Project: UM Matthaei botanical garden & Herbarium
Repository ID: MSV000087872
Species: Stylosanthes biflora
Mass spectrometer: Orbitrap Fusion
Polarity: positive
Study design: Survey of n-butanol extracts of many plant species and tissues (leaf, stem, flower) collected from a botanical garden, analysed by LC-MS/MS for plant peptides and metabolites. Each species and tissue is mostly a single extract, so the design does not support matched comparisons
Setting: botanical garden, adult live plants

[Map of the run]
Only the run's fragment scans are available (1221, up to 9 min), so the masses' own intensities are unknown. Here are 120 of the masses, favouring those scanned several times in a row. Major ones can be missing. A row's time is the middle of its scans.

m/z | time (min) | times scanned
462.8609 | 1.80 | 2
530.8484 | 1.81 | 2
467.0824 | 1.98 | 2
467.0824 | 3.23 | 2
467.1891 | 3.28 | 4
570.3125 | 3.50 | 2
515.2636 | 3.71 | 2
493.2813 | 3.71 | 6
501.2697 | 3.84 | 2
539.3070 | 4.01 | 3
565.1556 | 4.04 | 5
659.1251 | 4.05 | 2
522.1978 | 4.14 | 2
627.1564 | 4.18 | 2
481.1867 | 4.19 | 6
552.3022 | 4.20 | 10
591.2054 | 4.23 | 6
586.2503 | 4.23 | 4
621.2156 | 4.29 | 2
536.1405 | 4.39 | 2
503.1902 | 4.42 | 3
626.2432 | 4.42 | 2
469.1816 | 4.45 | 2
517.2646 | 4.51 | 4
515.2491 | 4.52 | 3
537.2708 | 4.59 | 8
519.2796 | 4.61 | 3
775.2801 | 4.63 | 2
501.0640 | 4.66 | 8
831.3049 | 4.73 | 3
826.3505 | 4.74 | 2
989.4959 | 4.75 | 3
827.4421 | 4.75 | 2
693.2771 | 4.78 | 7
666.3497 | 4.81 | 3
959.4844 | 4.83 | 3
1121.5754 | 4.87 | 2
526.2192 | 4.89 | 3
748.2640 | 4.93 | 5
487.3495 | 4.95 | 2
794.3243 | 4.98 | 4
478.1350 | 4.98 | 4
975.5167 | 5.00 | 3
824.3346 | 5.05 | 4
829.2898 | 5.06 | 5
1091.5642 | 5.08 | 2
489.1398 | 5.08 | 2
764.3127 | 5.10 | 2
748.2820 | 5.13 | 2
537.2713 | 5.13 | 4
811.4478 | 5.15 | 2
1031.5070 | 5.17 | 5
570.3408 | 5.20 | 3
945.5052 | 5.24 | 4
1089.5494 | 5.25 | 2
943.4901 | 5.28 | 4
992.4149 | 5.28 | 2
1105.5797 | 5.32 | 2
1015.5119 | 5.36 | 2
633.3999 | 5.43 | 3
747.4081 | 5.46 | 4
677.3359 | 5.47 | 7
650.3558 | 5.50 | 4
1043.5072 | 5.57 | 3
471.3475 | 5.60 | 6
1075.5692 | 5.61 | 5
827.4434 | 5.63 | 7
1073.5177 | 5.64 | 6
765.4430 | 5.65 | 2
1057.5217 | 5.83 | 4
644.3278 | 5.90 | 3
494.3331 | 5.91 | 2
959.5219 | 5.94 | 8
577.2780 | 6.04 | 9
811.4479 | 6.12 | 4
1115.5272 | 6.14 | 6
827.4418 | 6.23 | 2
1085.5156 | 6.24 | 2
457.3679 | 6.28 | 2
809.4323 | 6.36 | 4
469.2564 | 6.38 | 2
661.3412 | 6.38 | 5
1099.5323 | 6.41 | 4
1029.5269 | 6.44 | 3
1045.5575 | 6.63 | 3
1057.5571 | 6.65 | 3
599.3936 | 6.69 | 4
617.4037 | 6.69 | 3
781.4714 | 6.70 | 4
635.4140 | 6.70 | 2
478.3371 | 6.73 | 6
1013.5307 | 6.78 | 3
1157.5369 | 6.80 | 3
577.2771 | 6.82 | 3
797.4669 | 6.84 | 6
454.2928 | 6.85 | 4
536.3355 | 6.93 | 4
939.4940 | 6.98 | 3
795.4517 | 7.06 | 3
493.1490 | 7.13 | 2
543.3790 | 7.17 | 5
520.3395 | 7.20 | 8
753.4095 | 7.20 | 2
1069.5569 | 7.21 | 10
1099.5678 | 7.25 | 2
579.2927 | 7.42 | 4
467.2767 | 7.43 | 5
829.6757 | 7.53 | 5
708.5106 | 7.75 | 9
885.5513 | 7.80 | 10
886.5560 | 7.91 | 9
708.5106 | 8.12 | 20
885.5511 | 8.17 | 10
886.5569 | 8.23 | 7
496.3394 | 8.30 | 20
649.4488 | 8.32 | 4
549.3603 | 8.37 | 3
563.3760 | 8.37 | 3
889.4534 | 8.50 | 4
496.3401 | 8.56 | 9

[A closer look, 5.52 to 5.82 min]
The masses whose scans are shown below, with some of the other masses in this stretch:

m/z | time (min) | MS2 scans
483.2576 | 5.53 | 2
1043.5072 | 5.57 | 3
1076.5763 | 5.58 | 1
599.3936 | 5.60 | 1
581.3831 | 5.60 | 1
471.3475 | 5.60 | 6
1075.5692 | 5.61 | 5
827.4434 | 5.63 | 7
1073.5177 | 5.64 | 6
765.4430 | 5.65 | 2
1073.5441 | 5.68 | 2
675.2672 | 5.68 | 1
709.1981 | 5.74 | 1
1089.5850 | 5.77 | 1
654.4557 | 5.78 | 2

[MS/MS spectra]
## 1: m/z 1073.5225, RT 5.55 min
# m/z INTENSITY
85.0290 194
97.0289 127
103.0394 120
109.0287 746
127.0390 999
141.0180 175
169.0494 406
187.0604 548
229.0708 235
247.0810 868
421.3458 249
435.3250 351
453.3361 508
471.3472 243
Likely formula C52H80O23 ([M+H]+, ion C52H81O23+). Estimated probability 0.88.
Peak assignments: 85.0290: C4H5O2+; 97.0289: C5H5O2+; 103.0394: C4H7O3+; 109.0287: C6H5O2+; 127.0390: C6H7O3+; 141.0180: C6H5O4+; 169.0494: C8H9O4+; 187.0604: C8H11O5+; 229.0708: C10H13O6+; 247.0810: C10H15O7+; 421.3458: C30H45O+; 435.3250: C30H43O2+; 453.3361: C30H45O3+; 471.3472: C30H47O4+

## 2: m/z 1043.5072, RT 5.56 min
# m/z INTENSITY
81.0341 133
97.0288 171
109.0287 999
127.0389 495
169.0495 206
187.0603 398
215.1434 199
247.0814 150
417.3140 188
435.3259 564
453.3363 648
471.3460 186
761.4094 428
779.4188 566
Likely formula C51H78O22 ([M+H]+, ion C51H79O22+). Estimated probability 0.86.
Peak assignments: 81.0341: C5H5O+; 97.0288: C5H5O2+; 109.0287: C6H5O2+; 127.0389: C6H7O3+; 169.0495: C8H9O4+; 187.0603: C8H11O5+; 215.1434: C15H19O+; 247.0814: C10H15O7+; 417.3140: C30H41O+; 435.3259: C30H43O2+; 453.3363: C30H45O3+; 471.3460: C30H47O4+; 761.4094: C41H61O13+; 779.4188: C41H63O14+

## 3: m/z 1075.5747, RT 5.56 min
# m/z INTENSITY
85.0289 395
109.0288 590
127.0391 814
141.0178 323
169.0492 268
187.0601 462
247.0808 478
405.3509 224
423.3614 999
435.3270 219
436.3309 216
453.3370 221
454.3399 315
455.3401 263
Likely CC1OC(OC2CC(C)(C)CC3C4=CCC5C6(C)CCC(OC7OC(C(=O)O)C(O)C(O)C7OC7OC(CO)C(O)C(O)C7OC7OCC(O)C(O)C7O)C(C)(CO)C6CCC5(C)C4(C)CCC23C)C(O)C(O)C1O or a close isomer (C53H86O22, [M+H]+). This scan alone may not settle the call. Estimated probability 0.77.
Peak assignments: 85.0289: C4H5O2+; 109.0288: C6H5O2+; 127.0391: C6H7O3+; 141.0178: C6H5O4+; 169.0492: C8H9O4+; 187.0601: C8H11O5+; 247.0808: C10H15O7+; 405.3509: C30H45+; 423.3614: C30H47O+; 435.3270: C30H43O2+; 453.3370: C30H45O3+

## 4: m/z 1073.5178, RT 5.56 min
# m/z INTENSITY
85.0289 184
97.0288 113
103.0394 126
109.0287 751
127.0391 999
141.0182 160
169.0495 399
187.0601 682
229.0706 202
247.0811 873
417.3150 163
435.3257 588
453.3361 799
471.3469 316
Likely formula C52H80O23 ([M+H]+, ion C52H81O23+). Estimated probability 0.90.
Peak assignments: 85.0289: C4H5O2+; 97.0288: C5H5O2+; 103.0394: C4H7O3+; 109.0287: C6H5O2+; 127.0391: C6H7O3+; 141.0182: C6H5O4+; 169.0495: C8H9O4+; 187.0601: C8H11O5+; 229.0706: C10H13O6+; 247.0811: C10H15O7+; 417.3150: C30H41O+; 435.3257: C30H43O2+; 453.3361: C30H45O3+; 471.3469: C30H47O4+

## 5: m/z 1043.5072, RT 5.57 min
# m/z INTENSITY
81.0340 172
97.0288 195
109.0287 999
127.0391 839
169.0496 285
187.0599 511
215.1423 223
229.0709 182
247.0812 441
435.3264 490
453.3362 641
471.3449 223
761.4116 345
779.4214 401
Likely formula C51H78O22 ([M+H]+, ion C51H79O22+). Estimated probability 0.86.
Peak assignments: 81.0340: C5H5O+; 97.0288: C5H5O2+; 109.0287: C6H5O2+; 127.0391: C6H7O3+; 169.0496: C8H9O4+; 187.0599: C8H11O5+; 215.1423: C15H19O+; 229.0709: C10H13O6+; 247.0812: C10H15O7+; 435.3264: C30H43O2+; 453.3362: C30H45O3+; 471.3449: C30H47O4+; 761.4116: C41H61O13+; 779.4214: C41H63O14+

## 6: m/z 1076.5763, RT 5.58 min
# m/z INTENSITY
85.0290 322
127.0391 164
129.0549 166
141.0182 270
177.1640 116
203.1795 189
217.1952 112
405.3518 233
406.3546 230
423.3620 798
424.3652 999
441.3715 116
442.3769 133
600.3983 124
Ion formula C53H87O22+; adduct and structure open. What was isolated is the M+1 isotope of that ion. Estimated probability 0.95.

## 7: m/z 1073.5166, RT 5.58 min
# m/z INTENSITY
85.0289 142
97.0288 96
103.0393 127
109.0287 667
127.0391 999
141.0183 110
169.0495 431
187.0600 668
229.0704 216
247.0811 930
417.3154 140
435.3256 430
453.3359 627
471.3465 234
Likely formula C52H80O23 ([M+H]+, ion C52H81O23+). Estimated probability 0.90.
Peak assignments: 85.0289: C4H5O2+; 97.0288: C5H5O2+; 103.0393: C4H7O3+; 109.0287: C6H5O2+; 127.0391: C6H7O3+; 141.0183: C6H5O4+; 169.0495: C8H9O4+; 187.0600: C8H11O5+; 229.0704: C10H13O6+; 247.0811: C10H15O7+; 417.3154: C30H41O+; 435.3256: C30H43O2+; 453.3359: C30H45O3+; 471.3465: C30H47O4+

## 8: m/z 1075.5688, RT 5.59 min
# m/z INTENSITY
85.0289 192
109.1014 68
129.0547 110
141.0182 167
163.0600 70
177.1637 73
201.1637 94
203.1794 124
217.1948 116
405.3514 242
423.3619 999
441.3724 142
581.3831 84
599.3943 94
Likely CC1OC(OC2CC(C)(C)CC3C4=CCC5C6(C)CCC(OC7OC(C(=O)O)C(O)C(O)C7OC7OC(CO)C(O)C(O)C7OC7OCC(O)C(O)C7O)C(C)(CO)C6CCC5(C)C4(C)CCC23C)C(O)C(O)C1O or a close isomer (C53H86O22, [M+H]+). Estimated probability 0.83.
Peak assignments: 85.0289: C4H5O2+; 109.1014: C8H13+; 129.0547: C6H9O3+; 141.0182: C6H5O4+; 163.0600: C6H11O5+; 177.1637: C13H21+; 201.1637: C15H21+; 203.1794: C15H23+; 217.1948: C16H25+; 405.3514: C30H45+; 423.3619: C30H47O+; 441.3724: C30H49O2+; 599.3943: C36H55O7+

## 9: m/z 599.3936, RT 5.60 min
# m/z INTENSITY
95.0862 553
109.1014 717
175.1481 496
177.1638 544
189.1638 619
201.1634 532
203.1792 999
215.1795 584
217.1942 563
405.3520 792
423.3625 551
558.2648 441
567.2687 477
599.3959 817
Tentatively soyasapogenol B 3-O-beta-glucuronide, CC1(C)CC(O)C2(C)CCC3(C)C(=CCC4C5(C)CCC(OC6OC(C(=O)O)C(O)C(O)C6O)C(C)(CO)C5CCC43C)C2C1 or a related isomer (C36H58O9, [M+H-2H2O]+). Estimated probability 0.50.
Ranked candidates for C36H58O9 [M+H-2H2O]+: 24% soyasapogenol B 3-O-beta-glucuronide, CC1(C)CC(O)C2(C)CCC3(C)C(=CCC4C5(C)CCC(OC6OC(C(=O)O)C(O)C(O)C6O)C(C)(CO)C5CCC43C)C2C1; 76% something else
Peak assignments: 95.0862: C7H11+; 109.1014: C8H13+; 175.1481: C13H19+; 177.1638: C13H21+; 189.1638: C14H21+; 201.1634: C15H21+; 203.1792: C15H23+; 215.1795: C16H23+; 217.1942: C16H25+; 405.3520: C30H45+; 423.3625: C30H47O+; 599.3959: precursor

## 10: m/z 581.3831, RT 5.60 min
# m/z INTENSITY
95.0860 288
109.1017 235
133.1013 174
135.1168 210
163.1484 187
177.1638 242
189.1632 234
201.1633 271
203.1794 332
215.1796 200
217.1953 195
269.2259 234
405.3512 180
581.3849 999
Ion formula probably C36H53O6+. Estimated probability 0.78.
Peak assignments: 95.0860: C7H11+; 109.1017: C8H13+; 133.1013: C10H13+; 135.1168: C10H15+; 163.1484: C12H19+; 177.1638: C13H21+; 189.1632: C14H21+; 201.1633: C15H21+; 203.1794: C15H23+; 215.1796: C16H23+; 217.1953: C16H25+; 269.2259: C20H29+; 405.3512: C30H45+; 581.3849: precursor

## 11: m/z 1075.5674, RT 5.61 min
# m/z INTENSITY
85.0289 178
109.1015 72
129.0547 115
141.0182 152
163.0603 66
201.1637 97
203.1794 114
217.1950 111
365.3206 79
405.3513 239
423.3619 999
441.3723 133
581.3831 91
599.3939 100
Likely CC1OC(OC2CC(C)(C)CC3C4=CCC5C6(C)CCC(OC7OC(C(=O)O)C(O)C(O)C7OC7OC(CO)C(O)C(O)C7OC7OCC(O)C(O)C7O)C(C)(CO)C6CCC5(C)C4(C)CCC23C)C(O)C(O)C1O or a close isomer (C53H86O22, [M+H]+). Estimated probability 0.83.
Peak assignments: 85.0289: C4H5O2+; 109.1015: C8H13+; 129.0547: C6H9O3+; 141.0182: C6H5O4+; 163.0603: C6H11O5+; 201.1637: C15H21+; 203.1794: C15H23+; 217.1950: C16H25+; 365.3206: C27H41+; 405.3513: C30H45+; 423.3619: C30H47O+; 441.3723: C30H49O2+; 599.3939: C36H55O7+

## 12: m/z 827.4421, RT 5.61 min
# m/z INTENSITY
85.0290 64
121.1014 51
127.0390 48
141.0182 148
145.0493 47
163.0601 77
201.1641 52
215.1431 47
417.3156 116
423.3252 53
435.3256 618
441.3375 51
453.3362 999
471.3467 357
Ion formula C42H67O16+; adduct and structure open. Estimated probability 1.00.
Peak assignments: 85.0290: C4H5O2+; 121.1014: C9H13+; 127.0390: C6H7O3+; 141.0182: C6H5O4+; 145.0493: C6H9O4+; 163.0601: C6H11O5+; 201.1641: C15H21+; 215.1431: C15H19O+; 417.3156: C30H41O+; 423.3252: C29H43O2+; 435.3256: C30H43O2+; 441.3375: C29H45O3+; 453.3362: C30H45O3+; 471.3467: C30H47O4+

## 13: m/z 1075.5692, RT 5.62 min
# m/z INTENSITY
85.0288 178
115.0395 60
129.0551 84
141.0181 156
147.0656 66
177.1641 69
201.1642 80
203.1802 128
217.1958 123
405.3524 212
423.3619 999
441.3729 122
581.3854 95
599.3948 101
Likely CC1OC(OC2CC(C)(C)CC3C4=CCC5C6(C)CCC(OC7OC(C(=O)O)C(O)C(O)C7OC7OC(CO)C(O)C(O)C7OC7OCC(O)C(O)C7O)C(C)(CO)C6CCC5(C)C4(C)CCC23C)C(O)C(O)C1O or a close isomer (C53H86O22, [M+H]+). Estimated probability 0.82.
Peak assignments: 85.0288: C4H5O2+; 115.0395: C5H7O3+; 129.0551: C6H9O3+; 141.0181: C6H5O4+; 147.0656: C6H11O4+; 177.1641: C13H21+; 201.1642: C15H21+; 203.1802: C15H23+; 217.1958: C16H25+; 405.3524: C30H45+; 423.3619: C30H47O+; 441.3729: C30H49O2+; 599.3948: C36H55O7+

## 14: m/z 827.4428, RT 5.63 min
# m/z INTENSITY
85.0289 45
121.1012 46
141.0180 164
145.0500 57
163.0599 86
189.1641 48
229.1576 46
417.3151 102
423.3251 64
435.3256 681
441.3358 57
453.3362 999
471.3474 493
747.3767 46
Ion formula C42H67O16+; adduct and structure open. Estimated probability 1.00.
Peak assignments: 85.0289: C4H5O2+; 121.1012: C9H13+; 141.0180: C6H5O4+; 145.0500: C6H9O4+; 163.0599: C6H11O5+; 189.1641: C14H21+; 417.3151: C30H41O+; 423.3251: C29H43O2+; 435.3256: C30H43O2+; 441.3358: C29H45O3+; 453.3362: C30H45O3+; 471.3474: C30H47O4+; 747.3767: C36H59O16+ (C6H8 lost)

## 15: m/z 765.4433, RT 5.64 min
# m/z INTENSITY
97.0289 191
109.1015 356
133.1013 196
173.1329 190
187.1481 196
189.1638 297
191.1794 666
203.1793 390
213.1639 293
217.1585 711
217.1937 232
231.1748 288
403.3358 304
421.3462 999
Tentatively Momordin Ic, CC1(C)CCC2(C(=O)O)CCC3(C)C(=CCC4C5(C)CCC(OC6OC(C(=O)O)C(O)C(OC7OCC(O)C(O)C7O)C6O)C(C)(C)C5CCC43C)C2C1 or a related isomer (C41H64O13, [M+H]+). Estimated probability 0.51.
Peak assignments: 97.0289: C5H5O2+; 109.1015: C8H13+; 133.1013: C10H13+; 173.1329: C13H17+; 187.1481: C14H19+; 189.1638: C14H21+; 191.1794: C14H23+; 203.1793: C15H23+; 213.1639: C16H21+; 217.1585: C15H21O+; 231.1748: C16H23O+; 403.3358: C30H43+; 421.3462: C30H45O+

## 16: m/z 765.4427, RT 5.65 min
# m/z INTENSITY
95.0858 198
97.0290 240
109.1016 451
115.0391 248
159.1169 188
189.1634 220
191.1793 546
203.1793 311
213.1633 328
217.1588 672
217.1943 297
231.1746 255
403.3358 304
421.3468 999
Tentatively Momordin Ic, CC1(C)CCC2(C(=O)O)CCC3(C)C(=CCC4C5(C)CCC(OC6OC(C(=O)O)C(O)C(OC7OCC(O)C(O)C7O)C6O)C(C)(C)C5CCC43C)C2C1 or a related isomer (C41H64O13, [M+H]+). Estimated probability 0.51.
Peak assignments: 95.0858: C7H11+; 97.0290: C5H5O2+; 109.1016: C8H13+; 115.0391: C5H7O3+; 159.1169: C12H15+; 189.1634: C14H21+; 191.1793: C14H23+; 203.1793: C15H23+; 213.1633: C16H21+; 217.1588: C15H21O+; 217.1943: C16H25+; 231.1746: C16H23O+; 403.3358: C30H43+; 421.3468: C30H45O+

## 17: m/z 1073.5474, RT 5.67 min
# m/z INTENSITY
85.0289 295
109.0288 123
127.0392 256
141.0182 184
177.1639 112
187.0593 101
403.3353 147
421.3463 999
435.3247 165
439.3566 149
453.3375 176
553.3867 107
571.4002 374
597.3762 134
Ion formula probably C53H85O22+. Another ion of the same compound would help confirm this. Estimated probability 0.85.
Peak assignments: 85.0289: C4H5O2+; 109.0288: C6H5O2+; 127.0392: C6H7O3+; 141.0182: C6H5O4+; 177.1639: C13H21+; 187.0593: C8H11O5+; 403.3353: C30H43+; 421.3463: C30H45O+; 435.3247: C30H43O2+; 439.3566: C30H47O2+; 453.3375: C30H45O3+; 597.3762: C36H53O7+

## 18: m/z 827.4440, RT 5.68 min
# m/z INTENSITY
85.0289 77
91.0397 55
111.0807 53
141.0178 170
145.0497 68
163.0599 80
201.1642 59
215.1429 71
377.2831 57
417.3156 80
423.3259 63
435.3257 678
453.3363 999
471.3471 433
Ion formula C42H67O16+; adduct and structure open. Estimated probability 1.00.
Peak assignments: 85.0289: C4H5O2+; 91.0397: C3H7O3+; 111.0807: C7H11O+; 141.0178: C6H5O4+; 145.0497: C6H9O4+; 163.0599: C6H11O5+; 201.1642: C15H21+; 215.1429: C15H19O+; 377.2831: C27H37O+; 417.3156: C30H41O+; 423.3259: C29H43O2+; 435.3257: C30H43O2+; 453.3363: C30H45O3+; 471.3471: C30H47O4+

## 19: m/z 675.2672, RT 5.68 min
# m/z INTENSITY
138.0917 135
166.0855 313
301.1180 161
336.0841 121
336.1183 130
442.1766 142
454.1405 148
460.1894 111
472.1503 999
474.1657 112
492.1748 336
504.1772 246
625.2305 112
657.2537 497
Likely formula C35H38N4O10 ([M+H]+, ion C35H39N4O10+). Estimated probability 0.97. Likely class: Tetrapyrroles and derivatives.
Peak assignments: 138.0917: C8H12NO+; 301.1180: C16H17N2O4+; 336.1183: C15H18N3O6+; 442.1766: C26H24N3O4+; 454.1405: C26H20N3O5+; 472.1503: C26H22N3O6+; 474.1657: C26H24N3O6+; 504.1772: C27H26N3O7+; 625.2305: C34H33N4O8+; 657.2537: C35H37N4O9+ (H2O lost)

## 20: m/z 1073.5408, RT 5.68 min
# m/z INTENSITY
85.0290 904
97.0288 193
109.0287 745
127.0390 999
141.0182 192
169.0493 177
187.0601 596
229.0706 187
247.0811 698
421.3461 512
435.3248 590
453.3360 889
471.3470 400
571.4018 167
Low-mass fragments fit 127.0390 C6H7O3+, 109.0287 C6H5O2+, 97.0288 C5H5O2+, 85.0290 C4H5O2+.

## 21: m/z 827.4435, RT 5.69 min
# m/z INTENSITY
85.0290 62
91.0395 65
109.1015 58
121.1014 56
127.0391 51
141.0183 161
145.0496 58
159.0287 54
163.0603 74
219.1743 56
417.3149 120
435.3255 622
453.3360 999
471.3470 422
Ion formula C42H67O16+; adduct and structure open. Estimated probability 1.00.
Peak assignments: 85.0290: C4H5O2+; 91.0395: C3H7O3+; 109.1015: C8H13+; 121.1014: C9H13+; 127.0391: C6H7O3+; 141.0183: C6H5O4+; 145.0496: C6H9O4+; 159.0287: C6H7O5+; 163.0603: C6H11O5+; 219.1743: C15H23O+; 417.3149: C30H41O+; 435.3255: C30H43O2+; 453.3360: C30H45O3+; 471.3470: C30H47O4+

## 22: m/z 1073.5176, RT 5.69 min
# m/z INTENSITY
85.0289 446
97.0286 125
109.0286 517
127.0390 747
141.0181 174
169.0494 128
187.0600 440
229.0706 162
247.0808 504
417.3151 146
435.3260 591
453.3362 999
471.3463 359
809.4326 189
Likely formula C52H80O23 ([M+H]+, ion C52H81O23+). Estimated probability 0.89.
Peak assignments: 85.0289: C4H5O2+; 97.0286: C5H5O2+; 109.0286: C6H5O2+; 127.0390: C6H7O3+; 141.0181: C6H5O4+; 169.0494: C8H9O4+; 187.0600: C8H11O5+; 229.0706: C10H13O6+; 247.0808: C10H15O7+; 417.3151: C30H41O+; 435.3260: C30H43O2+; 453.3362: C30H45O3+; 471.3463: C30H47O4+; 809.4326: C42H65O15+

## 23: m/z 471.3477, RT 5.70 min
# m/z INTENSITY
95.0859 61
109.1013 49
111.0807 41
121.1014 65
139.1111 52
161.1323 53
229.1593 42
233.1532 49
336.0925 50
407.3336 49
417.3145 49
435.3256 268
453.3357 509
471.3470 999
Ion formula C30H47O4+; adduct and structure open. Estimated probability 1.00. Likely class: Prenol lipids. May be an in-source fragment.
Peak assignments: 95.0859: C7H11+; 109.1013: C8H13+; 111.0807: C7H11O+; 121.1014: C9H13+; 139.1111: C9H15O+; 161.1323: C12H17+; 229.1593: C16H21O+; 233.1532: C15H21O2+; 417.3145: C30H41O+ (3 H2O lost); 435.3256: C30H43O2+ (2 H2O lost); 453.3357: C30H45O3+ (H2O lost); 471.3470: precursor

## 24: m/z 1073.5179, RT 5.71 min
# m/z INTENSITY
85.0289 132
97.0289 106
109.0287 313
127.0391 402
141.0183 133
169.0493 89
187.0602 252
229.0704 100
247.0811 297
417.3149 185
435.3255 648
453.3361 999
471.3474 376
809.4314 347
Likely formula C52H80O23 ([M+H]+, ion C52H81O23+). Estimated probability 0.89. Likely class: Prenol lipids.
Peak assignments: 85.0289: C4H5O2+; 97.0289: C5H5O2+; 109.0287: C6H5O2+; 127.0391: C6H7O3+; 141.0183: C6H5O4+; 169.0493: C8H9O4+; 187.0602: C8H11O5+; 229.0704: C10H13O6+; 247.0811: C10H15O7+; 417.3149: C30H41O+; 435.3255: C30H43O2+; 453.3361: C30H45O3+; 471.3474: C30H47O4+; 809.4314: C42H65O15+

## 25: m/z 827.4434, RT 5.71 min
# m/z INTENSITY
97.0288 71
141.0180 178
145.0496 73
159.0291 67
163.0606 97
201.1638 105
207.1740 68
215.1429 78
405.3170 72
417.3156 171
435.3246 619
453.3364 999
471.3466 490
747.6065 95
Ion formula C42H67O16+; adduct and structure open. Estimated probability 1.00.
Peak assignments: 97.0288: C5H5O2+; 141.0180: C6H5O4+; 145.0496: C6H9O4+; 159.0291: C6H7O5+; 163.0606: C6H11O5+; 201.1638: C15H21+; 207.1740: C14H23O+; 215.1429: C15H19O+; 405.3170: C29H41O+; 417.3156: C30H41O+; 435.3246: C30H43O2+; 453.3364: C30H45O3+; 471.3466: C30H47O4+

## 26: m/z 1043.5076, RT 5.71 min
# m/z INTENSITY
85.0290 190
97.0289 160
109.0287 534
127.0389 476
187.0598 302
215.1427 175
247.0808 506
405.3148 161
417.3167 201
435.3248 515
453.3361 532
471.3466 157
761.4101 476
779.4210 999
Likely formula C51H78O22 ([M+H]+, ion C51H79O22+). Estimated probability 0.86.
Peak assignments: 85.0290: C4H5O2+; 97.0289: C5H5O2+; 109.0287: C6H5O2+; 127.0389: C6H7O3+; 187.0598: C8H11O5+; 215.1427: C15H19O+; 247.0808: C10H15O7+; 405.3148: C29H41O+; 417.3167: C30H41O+; 435.3248: C30H43O2+; 453.3361: C30H45O3+; 471.3466: C30H47O4+; 761.4101: C41H61O13+; 779.4210: C41H63O14+

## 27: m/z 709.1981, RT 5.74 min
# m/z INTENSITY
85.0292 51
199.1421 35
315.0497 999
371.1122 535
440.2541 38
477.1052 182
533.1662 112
Ion formula probably C32H37O18+. Estimated probability 0.86. Likely class: Flavonoids.
Peak assignments: 85.0292: C4H5O2+; 315.0497: C16H11O7+; 371.1122: C20H19O7+; 477.1052: C22H21O12+; 533.1662: C26H29O12+

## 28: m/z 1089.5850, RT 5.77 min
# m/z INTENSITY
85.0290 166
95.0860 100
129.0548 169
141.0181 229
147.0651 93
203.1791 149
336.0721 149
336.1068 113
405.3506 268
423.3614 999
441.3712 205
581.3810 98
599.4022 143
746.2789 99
Tentatively CC1OC(OC2C(OC3C(OC4CCC5(C)C(CCC6(C)C5CC=C5C7CC(C)(C)CC(OC8OC(C)C(O)C(O)C8O)C7(C)CCC56C)C4(C)CO)OC(C(=O)O)C(O)C3O)OC(CO)C(O)C2O)C(O)C(O)C1O or a related isomer (C54H88O22, [M+H]+). Estimated probability 0.52.
Peak assignments: 85.0290: C4H5O2+; 95.0860: C7H11+; 129.0548: C6H9O3+; 141.0181: C6H5O4+; 147.0651: C6H11O4+; 203.1791: C15H23+; 336.1068: C13H20O10+•; 405.3506: C30H45+; 423.3614: C30H47O+; 441.3712: C30H49O2+; 599.4022: C29H59O12+

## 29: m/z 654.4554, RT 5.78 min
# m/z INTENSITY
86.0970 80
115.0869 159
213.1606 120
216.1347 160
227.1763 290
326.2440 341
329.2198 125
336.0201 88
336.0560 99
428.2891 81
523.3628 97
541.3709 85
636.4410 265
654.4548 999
Likely formula C32H59N7O7 ([M+H]+, ion C32H60N7O7+). Estimated probability 0.94. Likely class: Carboxylic acids and derivatives.
Peak assignments: 86.0970: C5H12N+; 115.0869: C5H11N2O+; 213.1606: C11H21N2O2+; 216.1347: C9H18N3O3+; 227.1763: C12H23N2O2+; 326.2440: C17H32N3O3+; 541.3709: C26H49N6O6+; 654.4548: precursor

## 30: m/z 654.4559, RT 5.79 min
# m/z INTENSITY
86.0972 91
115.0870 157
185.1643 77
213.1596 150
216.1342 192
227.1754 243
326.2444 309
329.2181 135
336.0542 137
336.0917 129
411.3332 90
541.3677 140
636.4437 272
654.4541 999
Likely formula C32H59N7O7 ([M+H]+, ion C32H60N7O7+). Estimated probability 0.93.
Peak assignments: 86.0972: C5H12N+; 115.0870: C5H11N2O+; 185.1643: C10H21N2O+; 213.1596: C11H21N2O2+; 216.1342: C9H18N3O3+; 227.1754: C12H23N2O2+; 326.2444: C17H32N3O3+; 329.2181: C15H29N4O4+; 411.3332: C22H43N4O3+; 636.4437: C32H58N7O6+ (H2O lost); 654.4541: precursor

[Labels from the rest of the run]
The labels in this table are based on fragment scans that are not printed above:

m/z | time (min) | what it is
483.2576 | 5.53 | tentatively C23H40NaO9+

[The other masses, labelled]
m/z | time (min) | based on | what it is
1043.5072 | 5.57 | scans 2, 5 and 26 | probably C51H78O22 [M+H]+
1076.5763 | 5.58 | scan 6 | perhaps an isotope peak of C53H87O22+
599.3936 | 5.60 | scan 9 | tentatively soyasapogenol B 3-O-beta-glucuronide or an isomer, C36H58O9 [M+H-2H2O]+
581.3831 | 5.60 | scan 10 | tentatively C36H53O6+
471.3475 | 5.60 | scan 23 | C30H47O4+
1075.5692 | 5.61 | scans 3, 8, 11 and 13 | likely CC1OC(OC2CC(C)(C)CC3C4=CCC5C6(C)CCC(OC7OC(C(=O)O)C(O)C(O)C7OC7OC(CO)C(O)C(O)C7OC7OCC(O)C(O)C7O)C(C)(CO)C6CCC5(C)C4(C)CCC23C)C(O)C(O)C1O or an isomer, C53H86O22 [M+H]+
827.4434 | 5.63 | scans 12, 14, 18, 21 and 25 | C42H67O16+
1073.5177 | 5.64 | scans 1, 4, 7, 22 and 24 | probably C52H80O23 [M+H]+
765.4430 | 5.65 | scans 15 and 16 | tentatively Momordin Ic or an isomer, C41H64O13 [M+H]+
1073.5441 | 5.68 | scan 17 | tentatively C53H85O22+
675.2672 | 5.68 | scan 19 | probably C35H38N4O10 [M+H]+
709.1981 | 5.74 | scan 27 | tentatively C32H37O18+
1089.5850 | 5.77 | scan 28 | tentatively CC1OC(OC2C(OC3C(OC4CCC5(C)C(CCC6(C)C5CC=C5C7CC(C)(C)CC(OC8OC(C)C(O)C(O)C8O)C7(C)CCC56C)C4(C)CO)OC(C(=O)O)C(O)C3O)OC(CO)C(O)C2O)C(O)C(O)C1O or an isomer, C54H88O22 [M+H]+
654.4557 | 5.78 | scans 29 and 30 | probably C32H59N7O7 [M+H]+